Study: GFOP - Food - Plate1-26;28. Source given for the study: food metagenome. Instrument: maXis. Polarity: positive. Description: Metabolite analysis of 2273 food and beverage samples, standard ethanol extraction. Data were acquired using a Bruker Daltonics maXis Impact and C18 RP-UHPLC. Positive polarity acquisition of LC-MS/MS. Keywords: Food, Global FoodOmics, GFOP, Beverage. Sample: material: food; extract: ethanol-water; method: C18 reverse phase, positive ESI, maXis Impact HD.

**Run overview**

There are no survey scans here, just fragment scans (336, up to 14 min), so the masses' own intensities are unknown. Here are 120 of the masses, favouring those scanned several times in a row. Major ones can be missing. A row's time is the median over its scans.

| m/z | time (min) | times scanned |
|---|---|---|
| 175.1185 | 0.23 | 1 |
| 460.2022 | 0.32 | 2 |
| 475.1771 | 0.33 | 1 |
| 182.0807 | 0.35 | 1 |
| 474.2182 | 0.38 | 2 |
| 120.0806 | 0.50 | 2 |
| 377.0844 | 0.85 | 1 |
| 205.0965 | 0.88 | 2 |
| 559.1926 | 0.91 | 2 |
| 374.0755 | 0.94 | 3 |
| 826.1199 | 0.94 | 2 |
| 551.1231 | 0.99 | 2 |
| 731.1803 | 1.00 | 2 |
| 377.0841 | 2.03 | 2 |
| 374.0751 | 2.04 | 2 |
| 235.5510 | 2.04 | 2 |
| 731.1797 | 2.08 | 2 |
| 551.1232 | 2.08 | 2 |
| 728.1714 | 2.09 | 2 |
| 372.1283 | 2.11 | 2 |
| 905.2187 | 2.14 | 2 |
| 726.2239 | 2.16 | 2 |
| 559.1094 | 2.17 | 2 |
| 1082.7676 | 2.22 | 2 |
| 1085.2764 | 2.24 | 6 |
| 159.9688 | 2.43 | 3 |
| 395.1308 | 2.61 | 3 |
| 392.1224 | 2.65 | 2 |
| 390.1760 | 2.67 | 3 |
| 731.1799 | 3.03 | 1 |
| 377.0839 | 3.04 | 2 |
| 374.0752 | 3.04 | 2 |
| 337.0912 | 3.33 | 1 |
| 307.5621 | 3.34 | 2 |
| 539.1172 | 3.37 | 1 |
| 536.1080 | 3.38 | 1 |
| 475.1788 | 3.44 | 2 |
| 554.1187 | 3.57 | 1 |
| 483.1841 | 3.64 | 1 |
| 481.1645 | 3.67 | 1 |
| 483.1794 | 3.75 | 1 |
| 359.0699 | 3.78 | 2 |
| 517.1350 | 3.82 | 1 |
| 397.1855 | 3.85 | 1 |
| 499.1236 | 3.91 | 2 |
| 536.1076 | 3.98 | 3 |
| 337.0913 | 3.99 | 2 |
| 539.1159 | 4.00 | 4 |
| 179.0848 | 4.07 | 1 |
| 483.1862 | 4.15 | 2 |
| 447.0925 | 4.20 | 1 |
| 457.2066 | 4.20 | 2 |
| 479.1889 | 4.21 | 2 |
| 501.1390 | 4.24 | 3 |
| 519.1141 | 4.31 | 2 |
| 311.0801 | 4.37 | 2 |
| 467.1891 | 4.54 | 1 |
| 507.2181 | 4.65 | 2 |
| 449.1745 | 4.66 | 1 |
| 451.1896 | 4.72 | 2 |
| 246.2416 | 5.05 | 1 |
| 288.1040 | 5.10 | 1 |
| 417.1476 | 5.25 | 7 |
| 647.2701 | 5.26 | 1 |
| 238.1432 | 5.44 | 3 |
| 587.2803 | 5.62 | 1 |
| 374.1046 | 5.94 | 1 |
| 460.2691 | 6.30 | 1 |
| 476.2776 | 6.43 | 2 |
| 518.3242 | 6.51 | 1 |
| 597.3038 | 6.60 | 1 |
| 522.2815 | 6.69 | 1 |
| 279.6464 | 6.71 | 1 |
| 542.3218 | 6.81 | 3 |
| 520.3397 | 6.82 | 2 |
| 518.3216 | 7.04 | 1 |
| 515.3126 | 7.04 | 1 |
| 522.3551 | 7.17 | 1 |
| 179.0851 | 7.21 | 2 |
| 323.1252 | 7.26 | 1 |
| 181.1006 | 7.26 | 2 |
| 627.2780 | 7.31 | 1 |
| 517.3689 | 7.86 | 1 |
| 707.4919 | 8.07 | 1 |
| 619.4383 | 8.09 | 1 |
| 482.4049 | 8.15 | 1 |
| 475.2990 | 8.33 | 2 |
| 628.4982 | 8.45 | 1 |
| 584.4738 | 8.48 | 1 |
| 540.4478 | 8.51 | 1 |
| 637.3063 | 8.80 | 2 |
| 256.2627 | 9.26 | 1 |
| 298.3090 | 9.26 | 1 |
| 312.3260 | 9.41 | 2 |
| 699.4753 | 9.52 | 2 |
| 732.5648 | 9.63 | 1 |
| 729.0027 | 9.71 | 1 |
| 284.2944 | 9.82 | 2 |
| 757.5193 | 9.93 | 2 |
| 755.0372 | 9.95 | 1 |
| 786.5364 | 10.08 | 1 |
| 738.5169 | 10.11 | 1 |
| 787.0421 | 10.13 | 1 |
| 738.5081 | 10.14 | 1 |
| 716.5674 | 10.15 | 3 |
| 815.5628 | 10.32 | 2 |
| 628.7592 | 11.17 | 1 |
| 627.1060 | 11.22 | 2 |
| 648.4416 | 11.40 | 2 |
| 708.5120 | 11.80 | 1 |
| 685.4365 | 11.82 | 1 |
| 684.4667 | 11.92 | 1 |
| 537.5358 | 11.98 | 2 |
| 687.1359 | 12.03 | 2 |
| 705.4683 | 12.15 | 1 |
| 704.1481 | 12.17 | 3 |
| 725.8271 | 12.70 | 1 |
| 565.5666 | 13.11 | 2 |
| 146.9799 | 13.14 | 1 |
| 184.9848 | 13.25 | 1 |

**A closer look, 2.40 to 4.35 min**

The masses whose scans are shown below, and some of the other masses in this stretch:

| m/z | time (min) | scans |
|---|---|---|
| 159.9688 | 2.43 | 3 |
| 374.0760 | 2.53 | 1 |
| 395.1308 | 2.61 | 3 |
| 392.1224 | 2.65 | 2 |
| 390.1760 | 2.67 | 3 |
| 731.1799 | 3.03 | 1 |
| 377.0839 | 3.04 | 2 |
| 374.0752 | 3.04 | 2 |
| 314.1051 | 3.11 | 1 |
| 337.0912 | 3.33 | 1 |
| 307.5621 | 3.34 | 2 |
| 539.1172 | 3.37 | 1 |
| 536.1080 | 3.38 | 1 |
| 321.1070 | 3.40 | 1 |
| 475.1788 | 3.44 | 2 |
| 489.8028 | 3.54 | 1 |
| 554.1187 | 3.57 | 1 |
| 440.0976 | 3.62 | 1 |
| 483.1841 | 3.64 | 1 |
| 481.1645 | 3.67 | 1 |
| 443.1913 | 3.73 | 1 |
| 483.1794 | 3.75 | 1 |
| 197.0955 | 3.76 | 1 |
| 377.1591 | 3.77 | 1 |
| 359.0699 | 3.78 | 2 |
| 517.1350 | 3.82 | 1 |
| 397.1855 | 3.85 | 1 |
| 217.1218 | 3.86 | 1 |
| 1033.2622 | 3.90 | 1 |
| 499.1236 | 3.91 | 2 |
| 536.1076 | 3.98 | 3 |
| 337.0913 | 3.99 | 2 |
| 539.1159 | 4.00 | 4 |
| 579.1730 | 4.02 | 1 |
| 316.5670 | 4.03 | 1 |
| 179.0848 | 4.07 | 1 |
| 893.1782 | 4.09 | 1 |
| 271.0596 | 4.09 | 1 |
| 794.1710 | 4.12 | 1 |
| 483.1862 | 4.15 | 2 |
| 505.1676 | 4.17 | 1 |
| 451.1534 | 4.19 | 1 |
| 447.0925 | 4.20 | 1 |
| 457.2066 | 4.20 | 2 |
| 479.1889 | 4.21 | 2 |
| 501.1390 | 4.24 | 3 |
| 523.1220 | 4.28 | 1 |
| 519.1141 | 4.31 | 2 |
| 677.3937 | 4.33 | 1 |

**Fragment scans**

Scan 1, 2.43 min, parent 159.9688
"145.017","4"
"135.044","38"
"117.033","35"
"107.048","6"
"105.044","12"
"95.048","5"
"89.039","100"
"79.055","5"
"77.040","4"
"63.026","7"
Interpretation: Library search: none. No confident formula.

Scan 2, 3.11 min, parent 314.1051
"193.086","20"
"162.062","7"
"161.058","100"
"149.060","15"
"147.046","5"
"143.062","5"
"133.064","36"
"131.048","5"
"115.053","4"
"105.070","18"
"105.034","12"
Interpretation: The ion is C14H20NO5S+. Confidence 0.99.
Peaks: 193.086: C11H13O3+; 149.060: C9H9O2+; 133.064: C9H9O+; 131.048: C9H7O+; 115.053: C9H7+; 105.070: C8H9+; 105.034: C7H5O+

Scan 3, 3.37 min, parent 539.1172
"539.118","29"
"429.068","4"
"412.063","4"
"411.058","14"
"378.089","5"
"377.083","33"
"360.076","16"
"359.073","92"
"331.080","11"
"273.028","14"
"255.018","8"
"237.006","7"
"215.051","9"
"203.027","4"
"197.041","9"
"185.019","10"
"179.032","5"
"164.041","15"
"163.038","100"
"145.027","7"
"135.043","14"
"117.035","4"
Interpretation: Isochlorogenic acid A, O=C(C=Cc1ccc(O)c(O)c1)OC1CC(O)(C(=O)O)CC(OC(=O)C=Cc2ccc(O)c(O)c2)C1O or a close isomer (C25H24O12, [M+Na]+). Confidence 0.96.
Chance of each structure for C25H24O12 [M+Na]+: 28% Isochlorogenic acid A, O=C(C=Cc1ccc(O)c(O)c1)OC1CC(O)(C(=O)O)CC(OC(=O)C=Cc2ccc(O)c(O)c2)C1O; 12% O=C(C=Cc1ccc(O)c(O)c1)OC1CC(OC(=O)C=Cc2ccc(O)c(O)c2)C(O)C(O)(C(=O)O)C1; 9% 1,4-Dicaffeoylquinic acid, O=C(C=Cc1ccc(O)c(O)c1)OC1C(O)CC(OC(=O)C=Cc2ccc(O)c(O)c2)(C(=O)O)CC1O; 6% O=C(C=Cc1ccc(O)c(O)c1)OC1CCC(OC(=O)C=Cc2ccc(O)c(O)c2)(C(=O)O)C(O)C1O; 5% O=C(C=Cc1ccc(O)c(O)c1)OC1CC(O)(C(=O)O)CC(O)C1OC(=O)C=Cc1cccc(O)c1O; 40% other
Peaks: 539.118: C25H24NaO12+ precursor; 215.051: C7H12NaO6+; 197.041: C7H10NaO5+; 185.019: C9H6NaO3+; 163.038: C9H7O3+; 145.027: C9H5O2+; 135.043: C8H7O2+

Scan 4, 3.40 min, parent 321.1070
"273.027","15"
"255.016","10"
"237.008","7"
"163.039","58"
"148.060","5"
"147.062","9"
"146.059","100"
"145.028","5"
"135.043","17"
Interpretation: Tentative composition C15H17N2O6+. Confidence 0.51.
Peaks: 163.039: C9H7O3+; 148.060: C5H10NO4+; 146.059: C9H8NO+; 145.028: C9H5O2+; 135.043: C8H7O2+

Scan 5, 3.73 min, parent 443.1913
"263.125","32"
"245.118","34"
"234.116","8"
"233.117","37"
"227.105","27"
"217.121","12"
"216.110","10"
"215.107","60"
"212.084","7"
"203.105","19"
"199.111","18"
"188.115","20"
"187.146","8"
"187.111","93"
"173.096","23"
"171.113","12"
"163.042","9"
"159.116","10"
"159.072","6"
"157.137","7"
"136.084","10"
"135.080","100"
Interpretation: C21H31O10+; most likely C21H30O10 as [M+H]+. No structure assigned. Confidence 0.98.
Chance of each structure for C21H30O10 [M+H]+: 8% CC(C=CC1(O)C(C)=CC(=O)CC1(C)COC1OC(CO)C(O)C(O)C1O)=CC(=O)O; 5% CC(C=CC1(O)C(COC2OC(CO)C(O)C(O)C2O)=CC(=O)CC1(C)C)=CC(=O)O; 87% other
Peaks: 263.125: C15H19O4+; 245.118: C15H17O3+; 233.117: C14H17O3+; 227.105: C15H15O2+; 217.121: C14H17O2+; 215.107: C14H15O2+; 203.105: C13H15O2+; 199.111: C14H15O+; 187.111: C13H15O+; 173.096: C12H13O+; 159.116: C12H15+; 135.080: C9H11O+

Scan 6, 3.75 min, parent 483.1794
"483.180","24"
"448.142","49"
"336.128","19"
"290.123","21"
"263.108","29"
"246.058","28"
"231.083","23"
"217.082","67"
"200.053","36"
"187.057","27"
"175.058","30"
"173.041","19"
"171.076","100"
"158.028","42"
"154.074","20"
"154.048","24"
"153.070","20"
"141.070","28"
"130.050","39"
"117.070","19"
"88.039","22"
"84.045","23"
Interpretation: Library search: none. No confident formula. Losses from the precursor: H2O + NH3 to 448.142. Low-mass fragments fit 171.076 C7H11N2O3+, 141.070 C11H9+, 130.050 C5H8NO3+, 117.070 C9H9+, 88.039 C3H6NO2+, 84.045 C4H6NO+.

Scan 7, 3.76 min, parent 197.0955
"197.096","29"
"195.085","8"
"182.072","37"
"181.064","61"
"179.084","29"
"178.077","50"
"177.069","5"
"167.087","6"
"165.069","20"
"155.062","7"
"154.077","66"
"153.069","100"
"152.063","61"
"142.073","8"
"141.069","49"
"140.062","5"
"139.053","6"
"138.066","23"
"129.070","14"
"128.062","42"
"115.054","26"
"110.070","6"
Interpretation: The ion is C14H13O+. Confidence 0.99.
Peaks: 197.096: C14H13O+ precursor; 182.072: C13H10O+•; 181.064: C13H9O+ (loss of CH4); 179.084: C14H11+ (loss of H2O); 178.077: C14H10+•; 165.069: C13H9+ (loss of CH4O); 154.077: C12H10+•; 153.069: C12H9+ (loss of C2H4O); 152.063: C12H8+•; 141.069: C11H9+ (loss of C3H4O); 139.053: C11H7+ (loss of C3H6O); 129.070: C10H9+ (loss of C4H4O); 128.062: C10H8+•; 115.054: C9H7+ (loss of C5H6O)

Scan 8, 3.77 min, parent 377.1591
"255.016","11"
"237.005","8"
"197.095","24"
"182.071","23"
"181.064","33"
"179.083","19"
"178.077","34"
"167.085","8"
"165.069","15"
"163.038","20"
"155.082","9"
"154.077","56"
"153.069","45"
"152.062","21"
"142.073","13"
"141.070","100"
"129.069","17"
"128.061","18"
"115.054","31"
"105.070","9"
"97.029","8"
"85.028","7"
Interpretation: The ion is C20H25O7+. Confidence 0.99.
Peaks: 197.095: C14H13O+; 181.064: C13H9O+; 178.077: C14H10+•; 167.085: C13H11+; 165.069: C13H9+; 163.038: C9H7O3+; 154.077: C12H10+•; 153.069: C12H9+; 152.062: C12H8+•; 141.070: C11H9+; 129.069: C10H9+; 128.061: C10H8+•; 115.054: C9H7+; 105.070: C8H9+; 85.028: C4H5O2+

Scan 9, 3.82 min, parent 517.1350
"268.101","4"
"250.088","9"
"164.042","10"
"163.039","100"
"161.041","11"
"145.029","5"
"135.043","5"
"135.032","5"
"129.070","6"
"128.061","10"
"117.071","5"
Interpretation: [M+H]+ of C25H24O12; probably Isochlorogenic acid A, O=C(C=Cc1ccc(O)c(O)c1)OC1CC(O)(C(=O)O)CC(OC(=O)C=Cc2ccc(O)c(O)c2)C1O or a near isomer. This scan alone may not settle the call. Confidence 0.81.
Chance of each structure for C25H24O12 [M+H]+: 34% Isochlorogenic acid A, O=C(C=Cc1ccc(O)c(O)c1)OC1CC(O)(C(=O)O)CC(OC(=O)C=Cc2ccc(O)c(O)c2)C1O; 14% 3,4-di-O-caffeoylquinic acid, O=C(C=Cc1ccc(O)c(O)c1)OC1CC(O)(C(=O)O)CC(O)C1OC(=O)C=Cc1ccc(O)c(O)c1; 10% Cynarin, O=C(C=Cc1ccc(O)c(O)c1)OC1CC(OC(=O)C=Cc2ccc(O)c(O)c2)(C(=O)O)CC(O)C1O; 5% 1,4-Dicaffeoylquinic acid, O=C(C=Cc1ccc(O)c(O)c1)OC1C(O)CC(OC(=O)C=Cc2ccc(O)c(O)c2)(C(=O)O)CC1O; 37% other
Peaks: 163.039: C9H7O3+; 135.043: C8H7O2+; 129.070: C10H9+; 128.061: C10H8+•; 117.071: C9H9+

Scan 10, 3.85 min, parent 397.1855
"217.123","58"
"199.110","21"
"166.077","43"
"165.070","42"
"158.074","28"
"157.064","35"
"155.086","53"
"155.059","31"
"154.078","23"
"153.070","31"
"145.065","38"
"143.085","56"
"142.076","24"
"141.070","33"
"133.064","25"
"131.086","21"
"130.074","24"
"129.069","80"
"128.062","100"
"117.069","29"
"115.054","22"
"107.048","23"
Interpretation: C20H29O8+; most likely C20H28O8 as [M+H]+. No structure assigned. Confidence 0.92.
Chance of each structure for C20H28O8 [M+H]+: 12% Lobetyolin, CC=CC#CC#CC(O)C(C=CCCCO)OC1OC(CO)C(O)C(O)C1O; 88% other
Peaks: 217.123: C14H17O2+; 199.110: C14H15O+; 166.077: C13H10+•; 165.070: C13H9+; 157.064: C11H9O+; 155.086: C12H11+; 154.078: C12H10+•; 153.070: C12H9+; 145.065: C10H9O+; 143.085: C11H11+; 142.076: C11H10+•; 141.070: C11H9+; 133.064: C9H9O+; 131.086: C10H11+; 129.069: C10H9+; 128.062: C10H8+•; 117.069: C9H9+; 115.054: C9H7+; 107.048: C7H7O+

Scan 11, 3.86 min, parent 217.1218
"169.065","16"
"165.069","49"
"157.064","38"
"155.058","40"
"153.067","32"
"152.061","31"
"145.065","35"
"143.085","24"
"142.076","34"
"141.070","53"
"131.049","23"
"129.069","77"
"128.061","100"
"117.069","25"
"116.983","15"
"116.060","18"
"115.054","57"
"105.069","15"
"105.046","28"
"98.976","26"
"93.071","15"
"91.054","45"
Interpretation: The ion is C14H17O2+. Confidence 0.99.
Peaks: 169.065: C12H9O+; 165.069: C13H9+; 157.064: C11H9O+ (loss of C3H8O); 152.061: C12H8+•; 145.065: C10H9O+ (loss of C4H8O); 143.085: C11H11+ (loss of C3H6O2); 141.070: C11H9+ (loss of C3H8O2); 131.049: C9H7O+ (loss of C5H10O); 129.069: C10H9+ (loss of C4H8O2); 128.061: C10H8+•; 117.069: C9H9+; 115.054: C9H7+; 105.069: C8H9+; 91.054: C7H7+

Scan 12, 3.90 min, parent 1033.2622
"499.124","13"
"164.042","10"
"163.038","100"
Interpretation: The ion is C50H49O24+. Confidence 0.99.
Peaks: 499.124: C25H23O11+; 163.038: C9H7O3+

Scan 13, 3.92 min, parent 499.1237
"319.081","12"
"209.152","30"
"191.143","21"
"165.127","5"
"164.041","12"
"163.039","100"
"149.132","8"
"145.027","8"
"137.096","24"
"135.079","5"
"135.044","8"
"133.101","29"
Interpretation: The ion is C25H23O11+. Confidence 1.00.
Chance of each structure: 11% 1,4-Dicaffeoylquinic acid, O=C(C=Cc1ccc(O)c(O)c1)OC1C(O)CC(OC(=O)C=Cc2ccc(O)c(O)c2)(C(=O)O)CC1O as [M+H-H2O]+; 9% Isochlorogenic acid A, O=C(C=Cc1ccc(O)c(O)c1)OC1CC(O)(C(=O)O)CC(OC(=O)C=Cc2ccc(O)c(O)c2)C1O as [M+H-H2O]+; 6% Cynarin, O=C(C=Cc1ccc(O)c(O)c1)OC1CC(OC(=O)C=Cc2ccc(O)c(O)c2)(C(=O)O)CC(O)C1O as [M+H-H2O]+; 6% 3,4-di-O-caffeoylquinic acid, O=C(C=Cc1ccc(O)c(O)c1)OC1CC(O)(C(=O)O)CC(O)C1OC(=O)C=Cc1ccc(O)c(O)c1 as [M+H-H2O]+; 6% 3,4-Dicaffeoyl-1,5-quinolactone, O=C(C=Cc1ccc(O)c(O)c1)OC1CC2(O)CC(OC2=O)C1OC(=O)C=Cc1ccc(O)c(O)c1 as [M+H]+; 62% other
Peaks: 319.081: C16H15O7+; 163.039: C9H7O3+; 137.096: C9H13O+; 135.079: C9H11O+; 135.044: C8H7O2+; 133.101: C10H13+

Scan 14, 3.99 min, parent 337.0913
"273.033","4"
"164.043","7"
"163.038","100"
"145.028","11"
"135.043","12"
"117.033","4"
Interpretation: C16H17O8+; most likely C16H16O8 as [M+H]+. No structure assigned. Confidence 0.81. Class: Cinnamic acids and derivatives.
Chance of each structure for C16H16O8 [M+H]+: 14% Dactylifric acid, O=C(C=Cc1ccc(O)c(O)c1)OC1C=C(C(=O)O)CC(O)C1O; 9% 3-Caffeoylquinic acid lactone, O=C(C=Cc1ccc(O)c(O)c1)OC1CC2(O)CC(OC2=O)C1O; 7% 4-o-caffeoylshikimic acid, O=C(C=Cc1ccc(O)c(O)c1)OC1C(O)C=C(C(=O)O)CC1O; 5% O=C(C=Cc1ccc(O)c(O)c1)OC12CC(O)C(O)C(C1)OC2=O; 65% other
Peaks: 163.038: C9H7O3+; 145.028: C9H5O2+; 135.043: C8H7O2+; 117.033: C8H5O+

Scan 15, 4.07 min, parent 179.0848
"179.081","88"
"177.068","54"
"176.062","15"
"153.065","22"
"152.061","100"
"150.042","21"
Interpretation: The ion is C14H11+.

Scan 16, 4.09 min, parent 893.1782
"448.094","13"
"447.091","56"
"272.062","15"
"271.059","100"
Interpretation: The ion is C42H37O22+. Confidence 0.99.
Peaks: 447.091: C21H19O11+; 271.059: C15H11O5+

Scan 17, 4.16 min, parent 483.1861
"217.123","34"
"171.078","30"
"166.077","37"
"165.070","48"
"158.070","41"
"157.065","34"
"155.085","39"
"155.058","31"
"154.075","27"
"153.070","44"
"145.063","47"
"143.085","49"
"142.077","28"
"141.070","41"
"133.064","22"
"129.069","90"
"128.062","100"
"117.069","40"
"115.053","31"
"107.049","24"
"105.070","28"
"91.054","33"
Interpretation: Tentative composition C23H31O11+. Confidence 0.54.
Peaks: 217.123: C14H17O2+; 166.077: C13H10+•; 165.070: C13H9+; 157.065: C11H9O+; 155.085: C12H11+; 153.070: C12H9+; 143.085: C11H11+; 142.077: C11H10+•; 141.070: C11H9+; 133.064: C9H9O+; 129.069: C10H9+; 128.062: C10H8+•; 117.069: C9H9+; 115.053: C9H7+; 107.049: C7H7O+; 105.070: C8H9+; 91.054: C7H7+

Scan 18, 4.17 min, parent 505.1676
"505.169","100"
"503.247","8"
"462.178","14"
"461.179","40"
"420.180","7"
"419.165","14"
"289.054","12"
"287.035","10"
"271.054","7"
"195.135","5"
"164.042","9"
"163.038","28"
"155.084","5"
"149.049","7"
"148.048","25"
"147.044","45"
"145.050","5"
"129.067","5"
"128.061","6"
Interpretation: Tentative composition C23H30NaO11+. Confidence 0.56.
Peaks: 505.169: C23H30NaO11+ precursor; 461.179: C22H30NaO9+ (loss of CO2); 420.180: C22H28O8+•; 419.165: C20H28NaO8+ (loss of C3H2O3); 287.035: C9H12NaO9+; 195.135: C10H20NaO2+; 163.038: C9H7O3+; 155.084: C12H11+; 147.044: C9H7O2+; 145.050: C6H9O4+; 128.061: C10H8+•

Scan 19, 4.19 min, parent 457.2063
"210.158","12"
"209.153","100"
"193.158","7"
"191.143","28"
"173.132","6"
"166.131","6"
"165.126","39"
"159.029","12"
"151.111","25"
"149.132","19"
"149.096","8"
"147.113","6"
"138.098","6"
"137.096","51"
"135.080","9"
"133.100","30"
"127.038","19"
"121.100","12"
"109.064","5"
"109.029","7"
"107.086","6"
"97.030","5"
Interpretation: The ion is C22H33O10+. Confidence 0.99.
Peaks: 209.153: C13H21O2+; 193.158: C13H21O+; 191.143: C13H19O+; 173.132: C13H17+; 165.126: C11H17O+; 159.029: C6H7O5+; 151.111: C10H15O+; 149.132: C11H17+; 149.096: C10H13O+; 137.096: C9H13O+; 135.080: C9H11O+; 133.100: C10H13+; 127.038: C6H7O3+; 121.100: C9H13+; 109.064: C7H9O+; 109.029: C6H5O2+; 107.086: C8H11+

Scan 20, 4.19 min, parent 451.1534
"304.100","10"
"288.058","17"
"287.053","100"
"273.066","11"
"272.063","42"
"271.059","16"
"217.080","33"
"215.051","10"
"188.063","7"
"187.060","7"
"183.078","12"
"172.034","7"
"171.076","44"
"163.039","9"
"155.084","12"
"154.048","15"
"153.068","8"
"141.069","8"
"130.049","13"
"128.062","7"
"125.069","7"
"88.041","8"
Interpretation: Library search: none. No confident formula. Low-mass fragments fit 141.069 C11H9+, 130.049 C5H8NO3+.

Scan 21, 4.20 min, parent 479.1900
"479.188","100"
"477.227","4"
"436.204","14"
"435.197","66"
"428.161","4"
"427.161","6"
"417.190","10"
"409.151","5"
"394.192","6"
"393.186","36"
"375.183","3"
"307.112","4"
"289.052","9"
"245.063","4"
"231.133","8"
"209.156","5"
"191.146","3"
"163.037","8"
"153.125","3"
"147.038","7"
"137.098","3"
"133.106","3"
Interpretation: C22H32NaO10+; most likely C22H32O10 as [M+Na]+. No structure assigned. Confidence 0.93.
Chance of each structure for C22H32O10 [M+Na]+: 19% CC1=CC(=O)CC(C)(C)C1C=CC(C)OC1OC(COC(=O)CC(=O)O)C(O)C(O)C1O (in silico); 81% other
Peaks: 479.188: C22H32NaO10+ precursor; 435.197: C21H32NaO8+ (loss of CO2); 427.161: C20H27O10+ (loss of C2H5Na); 417.190: C21H30NaO7+ (loss of CH2O3); 409.151: C20H25O9+; 393.186: C19H30NaO7+ (loss of C3H2O3); 307.112: C14H20NaO6+; 289.052: C9H14NaO9+; 245.063: C8H14NaO7+; 231.133: C13H20NaO2+; 163.037: C7H8NaO3+; 153.125: C8H18NaO+

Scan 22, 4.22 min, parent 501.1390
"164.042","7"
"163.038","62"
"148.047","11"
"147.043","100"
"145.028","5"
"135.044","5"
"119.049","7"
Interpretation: The ion is C25H25O11+. Confidence 1.00. Class: Organooxygen compounds.
Peaks: 163.038: C9H7O3+; 147.043: C9H7O2+; 145.028: C9H5O2+; 135.044: C8H7O2+; 119.049: C8H7O+

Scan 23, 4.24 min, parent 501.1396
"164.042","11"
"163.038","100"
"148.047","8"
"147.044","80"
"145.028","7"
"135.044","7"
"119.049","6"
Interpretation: The ion is C25H25O11+. Confidence 1.00.
Peaks: 163.038: C9H7O3+; 147.044: C9H7O2+; 145.028: C9H5O2+; 135.044: C8H7O2+; 119.049: C8H7O+

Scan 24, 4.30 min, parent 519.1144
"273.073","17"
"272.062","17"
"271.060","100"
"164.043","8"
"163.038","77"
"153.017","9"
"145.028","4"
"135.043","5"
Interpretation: The ion is C24H23O13+. Confidence 0.99.
Peaks: 271.060: C15H11O5+; 163.038: C9H7O3+; 153.017: C7H5O4+; 145.028: C9H5O2+; 135.043: C8H7O2+

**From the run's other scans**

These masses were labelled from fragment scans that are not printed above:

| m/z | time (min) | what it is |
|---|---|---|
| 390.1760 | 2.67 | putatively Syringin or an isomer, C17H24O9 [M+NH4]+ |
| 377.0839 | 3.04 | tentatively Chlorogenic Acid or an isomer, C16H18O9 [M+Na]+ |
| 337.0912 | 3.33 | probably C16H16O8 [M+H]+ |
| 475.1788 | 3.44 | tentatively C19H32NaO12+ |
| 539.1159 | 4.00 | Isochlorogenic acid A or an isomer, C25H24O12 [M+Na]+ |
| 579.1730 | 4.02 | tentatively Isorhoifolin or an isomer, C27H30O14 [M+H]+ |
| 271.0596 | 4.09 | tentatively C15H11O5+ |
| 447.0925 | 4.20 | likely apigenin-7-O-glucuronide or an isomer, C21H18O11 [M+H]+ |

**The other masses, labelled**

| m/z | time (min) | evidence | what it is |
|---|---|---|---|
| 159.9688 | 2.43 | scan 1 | unknown |
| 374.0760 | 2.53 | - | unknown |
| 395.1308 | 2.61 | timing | probably [M+Na]+ of the molecule that gives 390.1760 (putatively Syringin or an isomer) |
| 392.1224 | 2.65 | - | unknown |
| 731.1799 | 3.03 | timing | probably [2M+Na]+ of the molecule that gives 377.0839 (tentatively Chlorogenic Acid or an isomer) |
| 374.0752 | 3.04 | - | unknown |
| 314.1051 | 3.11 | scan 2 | C14H20NO5S+ |
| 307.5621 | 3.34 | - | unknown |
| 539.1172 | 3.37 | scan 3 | Isochlorogenic acid A or an isomer, C25H24O12 [M+Na]+ |
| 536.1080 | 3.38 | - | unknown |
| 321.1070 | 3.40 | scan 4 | tentatively C15H17N2O6+ |
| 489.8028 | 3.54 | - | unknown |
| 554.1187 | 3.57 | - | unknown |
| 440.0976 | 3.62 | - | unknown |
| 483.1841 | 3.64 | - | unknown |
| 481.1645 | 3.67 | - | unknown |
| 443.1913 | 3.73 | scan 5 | probably C21H30O10 [M+H]+ |
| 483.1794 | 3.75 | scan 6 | unknown |
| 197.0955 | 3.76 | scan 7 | C14H13O+ |
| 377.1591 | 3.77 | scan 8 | C20H25O7+ |
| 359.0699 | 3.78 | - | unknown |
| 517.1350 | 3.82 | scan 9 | likely Isochlorogenic acid A or an isomer, C25H24O12 [M+H]+ |
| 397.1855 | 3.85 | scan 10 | probably C20H28O8 [M+H]+ |
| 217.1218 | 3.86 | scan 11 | C14H17O2+ |
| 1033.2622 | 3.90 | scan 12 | C50H49O24+ |
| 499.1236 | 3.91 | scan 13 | C25H23O11+ |
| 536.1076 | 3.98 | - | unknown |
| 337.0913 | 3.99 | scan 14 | probably C16H16O8 [M+H]+ |
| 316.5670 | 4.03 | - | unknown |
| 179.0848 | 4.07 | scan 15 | probably C14H11+ |
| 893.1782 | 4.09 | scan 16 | C42H37O22+ |
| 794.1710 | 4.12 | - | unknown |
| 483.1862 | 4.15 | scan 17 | tentatively C23H31O11+ |
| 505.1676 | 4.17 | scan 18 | tentatively C23H30NaO11+ |
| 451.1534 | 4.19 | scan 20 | unknown |
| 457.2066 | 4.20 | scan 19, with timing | probably [M+H]+ of the molecule that gives 479.1889 (C22H32O10) |
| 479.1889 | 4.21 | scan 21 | probably C22H32O10 [M+Na]+ |
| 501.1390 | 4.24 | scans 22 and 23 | C25H25O11+ |
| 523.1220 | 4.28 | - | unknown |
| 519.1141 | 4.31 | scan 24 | C24H23O13+ |
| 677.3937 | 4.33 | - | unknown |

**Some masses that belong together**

- At 2.67 min, 2 masses probably come from one molecule, putatively Syringin or an isomer (C17H24O9): 390.1760 [M+NH4]+ and 395.1308 [M+Na]+.
- At 3.04 min, 2 masses probably come from one molecule, tentatively Chlorogenic Acid or an isomer (C16H18O9): 377.0839 [M+Na]+ and 731.1799 [2M+Na]+.
- At 4.21 min, 2 masses probably come from one molecule, C22H32O10: 479.1889 [M+Na]+ and 457.2066 [M+H]+.